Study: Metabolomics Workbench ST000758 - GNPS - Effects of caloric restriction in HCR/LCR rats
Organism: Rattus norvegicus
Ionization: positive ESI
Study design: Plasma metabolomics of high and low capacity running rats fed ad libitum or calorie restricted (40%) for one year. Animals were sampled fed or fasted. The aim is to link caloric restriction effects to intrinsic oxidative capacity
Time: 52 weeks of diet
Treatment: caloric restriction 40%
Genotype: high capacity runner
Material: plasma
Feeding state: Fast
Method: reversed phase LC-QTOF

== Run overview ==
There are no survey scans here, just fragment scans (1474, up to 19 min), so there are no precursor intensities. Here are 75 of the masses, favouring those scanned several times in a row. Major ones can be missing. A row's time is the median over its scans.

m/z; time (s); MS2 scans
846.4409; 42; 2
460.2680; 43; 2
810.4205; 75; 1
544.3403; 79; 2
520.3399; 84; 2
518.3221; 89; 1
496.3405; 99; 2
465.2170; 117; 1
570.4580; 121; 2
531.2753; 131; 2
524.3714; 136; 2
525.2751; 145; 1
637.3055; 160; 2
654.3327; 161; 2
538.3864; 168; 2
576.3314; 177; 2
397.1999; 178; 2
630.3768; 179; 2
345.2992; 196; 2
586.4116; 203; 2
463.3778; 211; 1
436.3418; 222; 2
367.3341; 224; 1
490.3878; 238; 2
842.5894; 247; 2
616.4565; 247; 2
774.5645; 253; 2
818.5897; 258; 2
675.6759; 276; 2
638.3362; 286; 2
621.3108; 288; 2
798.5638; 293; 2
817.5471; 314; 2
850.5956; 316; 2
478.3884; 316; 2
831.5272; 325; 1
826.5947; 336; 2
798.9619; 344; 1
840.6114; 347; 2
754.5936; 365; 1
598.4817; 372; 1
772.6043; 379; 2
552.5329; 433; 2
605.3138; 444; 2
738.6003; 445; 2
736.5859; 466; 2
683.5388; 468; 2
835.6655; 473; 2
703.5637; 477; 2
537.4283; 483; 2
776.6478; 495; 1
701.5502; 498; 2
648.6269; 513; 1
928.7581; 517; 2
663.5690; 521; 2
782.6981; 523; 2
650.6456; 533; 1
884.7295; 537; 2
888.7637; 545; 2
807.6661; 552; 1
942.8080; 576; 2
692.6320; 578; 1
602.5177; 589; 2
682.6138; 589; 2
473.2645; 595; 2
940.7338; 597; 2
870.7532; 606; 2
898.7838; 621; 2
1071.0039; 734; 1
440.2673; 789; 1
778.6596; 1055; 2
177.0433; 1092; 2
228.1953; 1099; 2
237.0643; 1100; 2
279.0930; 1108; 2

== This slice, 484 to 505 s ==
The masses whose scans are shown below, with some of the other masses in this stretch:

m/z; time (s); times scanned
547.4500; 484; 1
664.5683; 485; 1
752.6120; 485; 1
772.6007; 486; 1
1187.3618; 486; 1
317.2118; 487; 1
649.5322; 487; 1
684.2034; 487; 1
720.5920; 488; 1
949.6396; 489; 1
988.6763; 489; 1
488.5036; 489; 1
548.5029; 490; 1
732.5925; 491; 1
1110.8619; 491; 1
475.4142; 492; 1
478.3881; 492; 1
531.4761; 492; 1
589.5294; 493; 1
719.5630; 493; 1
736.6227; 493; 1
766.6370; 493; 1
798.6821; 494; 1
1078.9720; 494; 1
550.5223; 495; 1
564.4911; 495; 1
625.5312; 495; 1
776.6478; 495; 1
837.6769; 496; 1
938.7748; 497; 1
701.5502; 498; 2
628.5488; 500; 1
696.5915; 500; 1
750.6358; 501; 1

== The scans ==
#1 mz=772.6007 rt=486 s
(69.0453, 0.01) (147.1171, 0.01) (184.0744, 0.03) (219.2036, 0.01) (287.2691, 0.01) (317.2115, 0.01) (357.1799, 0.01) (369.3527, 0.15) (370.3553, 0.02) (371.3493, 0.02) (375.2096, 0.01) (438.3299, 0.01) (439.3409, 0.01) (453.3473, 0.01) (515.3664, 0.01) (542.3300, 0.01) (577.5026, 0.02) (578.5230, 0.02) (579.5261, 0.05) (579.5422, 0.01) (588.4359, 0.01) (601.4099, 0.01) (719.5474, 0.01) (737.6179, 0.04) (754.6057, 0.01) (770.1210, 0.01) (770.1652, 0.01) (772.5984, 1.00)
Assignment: Low-mass fragments fit 147.1171 C11H15+, 69.0453 C3H5N2+.

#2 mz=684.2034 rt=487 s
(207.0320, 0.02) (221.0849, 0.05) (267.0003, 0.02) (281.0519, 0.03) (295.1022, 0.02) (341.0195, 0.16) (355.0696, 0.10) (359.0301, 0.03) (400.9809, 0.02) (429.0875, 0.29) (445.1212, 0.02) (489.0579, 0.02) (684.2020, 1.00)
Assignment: Reads as siloxane background ion.

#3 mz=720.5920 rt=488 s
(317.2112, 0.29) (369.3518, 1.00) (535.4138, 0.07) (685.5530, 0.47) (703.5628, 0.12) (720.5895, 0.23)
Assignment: Tentatively CCCCCC(O)C=CC1C(=O)C=CC1CC=CCCCC(=O)OC1CCC2(C)C(=CCC3C2CCC2(C)C(C(C)CCCC(C)C)CCC32)C1 (C47H74O4, [M+NH4]+). Class: Steroids and steroid derivatives.
Possible structures for C47H74O4 [M+NH4]+ (probability):
CCCCCC(O)C=CC1C(=O)C=CC1CC=CCCCC(=O)OC1CCC2(C)C(=CCC3C2CCC2(C)C(C(C)CCCC(C)C)CCC32)C1 0.59
none of these 0.41
Assigned peaks:
317.2112 = C20H29O3+
369.3518 = C27H45+
535.4138 = C36H55O3+
685.5530 = C47H73O3+ (loss of H2O + NH3)
720.5895 = precursor

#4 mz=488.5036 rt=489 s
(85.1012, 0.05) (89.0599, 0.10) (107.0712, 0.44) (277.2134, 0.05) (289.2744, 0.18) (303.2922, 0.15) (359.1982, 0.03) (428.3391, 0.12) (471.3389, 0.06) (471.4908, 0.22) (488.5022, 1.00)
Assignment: Low-mass fragments fit 107.0712 C4H11O3+, 89.0599 C4H9O2+, 85.1012 C6H13+. Possible markers: 89.0599 (polyethylene glycol unit).

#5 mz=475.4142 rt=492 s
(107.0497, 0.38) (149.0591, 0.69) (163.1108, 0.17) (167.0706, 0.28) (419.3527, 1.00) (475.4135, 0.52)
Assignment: [M+H]+ of C31H54O3; a weak lead is octadecyl 3-(3-tert-butyl-4-hydroxyphenyl)propanoate, CCCCCCCCCCCCCCCCCCOC(=O)CCc1ccc(O)c(C(C)(C)C)c1 or something close to it. Class: Fatty Acyls.
Assigned peaks:
107.0497 = C7H7O+
149.0591 = C9H9O2+
167.0706 = C9H11O3+
419.3527 = C27H47O3+ (loss of C4H8)
475.4135 = precursor

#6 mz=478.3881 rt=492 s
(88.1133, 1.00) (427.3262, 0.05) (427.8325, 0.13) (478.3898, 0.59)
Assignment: Tentative composition C29H52NO4+. A better scan would help confirm this.

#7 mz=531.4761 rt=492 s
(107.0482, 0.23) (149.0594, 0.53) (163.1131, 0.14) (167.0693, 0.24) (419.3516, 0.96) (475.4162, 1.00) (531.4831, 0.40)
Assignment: [M+H]+ of C35H62O3; probably Irganox 1076, CCCCCCCCCCCCCCCCCCOC(=O)CCc1cc(C(C)(C)C)c(O)c(C(C)(C)C)c1 or a near isomer. Class: Fatty Acyls.
Assigned peaks:
149.0594 = C9H9O2+
419.3516 = C27H47O3+
475.4162 = C31H55O3+ (loss of C4H8)
531.4831 = precursor

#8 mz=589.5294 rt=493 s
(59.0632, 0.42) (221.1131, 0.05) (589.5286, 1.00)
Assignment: The ion is C37H69N2O3+. This ion alone may not settle the call.

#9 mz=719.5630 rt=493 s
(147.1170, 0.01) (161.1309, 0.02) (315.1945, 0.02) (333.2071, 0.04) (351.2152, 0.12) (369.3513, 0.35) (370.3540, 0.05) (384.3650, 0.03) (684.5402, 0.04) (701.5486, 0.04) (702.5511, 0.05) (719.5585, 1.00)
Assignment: Tentative composition C47H75O5+. This ion alone may not settle the call.
Assigned peaks:
147.1170 = C11H15+
315.1945 = C20H27O3+
333.2071 = C20H29O4+
351.2152 = C20H31O5+
369.3513 = C27H45+
701.5486 = C47H73O4+ (loss of H2O)
719.5585 = precursor

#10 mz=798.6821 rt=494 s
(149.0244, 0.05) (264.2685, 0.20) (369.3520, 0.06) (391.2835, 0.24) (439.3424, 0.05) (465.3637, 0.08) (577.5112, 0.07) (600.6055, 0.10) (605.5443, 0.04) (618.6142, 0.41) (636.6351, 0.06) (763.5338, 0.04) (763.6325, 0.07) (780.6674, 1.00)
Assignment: The ion is C47H92NO8+.

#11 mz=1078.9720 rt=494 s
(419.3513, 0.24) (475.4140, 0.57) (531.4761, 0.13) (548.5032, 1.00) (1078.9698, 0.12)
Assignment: Appears at about the same time as scan 7, and the two masses fit one molecule, C35H62O3, as [M+H]+ there and [2M+NH4]+ here. So this ion is probably C70H128NO6+.

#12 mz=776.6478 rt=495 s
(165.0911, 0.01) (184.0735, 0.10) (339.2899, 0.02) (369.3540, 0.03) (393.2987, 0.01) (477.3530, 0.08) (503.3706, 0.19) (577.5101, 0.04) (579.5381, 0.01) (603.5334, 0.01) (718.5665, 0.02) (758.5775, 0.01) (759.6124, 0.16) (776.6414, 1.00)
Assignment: Level 3: PC O-36:0 | C44H90NO7P | [M+H]+.
Assigned peaks:
165.0911 = C10H13O2+
184.0735 = C5H15NO4P+
339.2899 = C21H39O3+
369.3540 = C27H45+
393.2987 = C24H41O4+
579.5381 = C37H71O4+

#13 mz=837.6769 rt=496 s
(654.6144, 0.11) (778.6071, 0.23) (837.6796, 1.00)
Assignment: Probably SM 42:1;O2, C47H95N2O6P, as [M+Na]+.
Assigned peaks:
778.6071 = C44H86NNaO6P+ (loss of C3H9N)
837.6796 = precursor

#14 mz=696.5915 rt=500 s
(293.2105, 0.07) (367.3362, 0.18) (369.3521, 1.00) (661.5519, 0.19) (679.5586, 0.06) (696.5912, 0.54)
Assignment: C45H78NO4+; most likely C45H74O4 as [M+NH4]+. No structure assigned. Class: Steroids and steroid derivatives.
Assigned peaks:
293.2105 = C18H29O3+
367.3362 = C27H43+
369.3521 = C27H45+
696.5912 = precursor

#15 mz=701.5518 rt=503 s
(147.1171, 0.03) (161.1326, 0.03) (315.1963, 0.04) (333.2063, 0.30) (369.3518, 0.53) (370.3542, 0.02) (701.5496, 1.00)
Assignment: Comes out with scan 14, and the two masses fit one molecule, C45H74O4, as [M+NH4]+ there and [M+Na]+ here. Without that clue: The ion is C47H73O4+. Class: Steroids and steroid derivatives.
Assigned peaks:
147.1171 = C11H15+
161.1326 = C12H17+
315.1963 = C20H27O3+
333.2063 = C20H29O4+
369.3518 = C27H45+
701.5496 = precursor

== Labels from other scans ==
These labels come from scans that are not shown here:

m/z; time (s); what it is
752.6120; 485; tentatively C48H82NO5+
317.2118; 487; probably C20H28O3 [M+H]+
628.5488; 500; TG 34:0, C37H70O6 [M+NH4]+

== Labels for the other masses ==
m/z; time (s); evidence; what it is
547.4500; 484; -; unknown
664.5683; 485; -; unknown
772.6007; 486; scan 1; unknown
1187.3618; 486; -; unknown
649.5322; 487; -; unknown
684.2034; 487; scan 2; probably a siloxane background ion
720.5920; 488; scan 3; tentatively CCCCCC(O)C=CC1C(=O)C=CC1CC=CCCCC(=O)OC1CCC2(C)C(=CCC3C2CCC2(C)C(C(C)CCCC(C)C)CCC32)C1, C47H74O4 [M+NH4]+
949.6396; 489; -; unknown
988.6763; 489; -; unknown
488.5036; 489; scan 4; unknown
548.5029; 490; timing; probably [M+NH4]+ of the molecule that gives 531.4761 (likely Irganox 1076 or an isomer), usually a lab contaminant
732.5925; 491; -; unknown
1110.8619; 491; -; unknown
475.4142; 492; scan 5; tentatively octadecyl 3-(3-tert-butyl-4-hydroxyphenyl)propanoate or an isomer, C31H54O3 [M+H]+, usually a lab contaminant
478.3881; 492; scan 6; tentatively C29H52NO4+
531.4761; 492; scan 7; likely Irganox 1076 or an isomer, C35H62O3 [M+H]+, usually a lab contaminant
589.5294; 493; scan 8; probably C37H69N2O3+
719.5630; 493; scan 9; tentatively C47H75O5+
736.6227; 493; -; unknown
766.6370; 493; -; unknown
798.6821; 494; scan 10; probably C47H92NO8+
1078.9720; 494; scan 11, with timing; probably [2M+NH4]+ of the molecule that gives 531.4761 (likely Irganox 1076 or an isomer), usually a lab contaminant
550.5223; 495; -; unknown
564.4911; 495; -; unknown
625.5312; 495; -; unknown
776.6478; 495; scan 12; PC O-36:0, C44H90NO7P [M+H]+
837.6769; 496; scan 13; likely SM 42:1;O2, C47H95N2O6P [M+Na]+
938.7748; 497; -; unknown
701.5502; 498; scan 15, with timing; C47H73O4+, though it may just be [M+Na]+ of the molecule that gives 696.5915 (C45H74O4)
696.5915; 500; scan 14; probably C45H74O4 [M+NH4]+
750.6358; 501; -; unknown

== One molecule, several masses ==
- At 492 s, 3 masses probably come from one molecule, likely Irganox 1076 or an isomer (C35H62O3), usually a lab contaminant: 531.4761 [M+H]+, 548.5029 [M+NH4]+ and 1078.9720 [2M+NH4]+.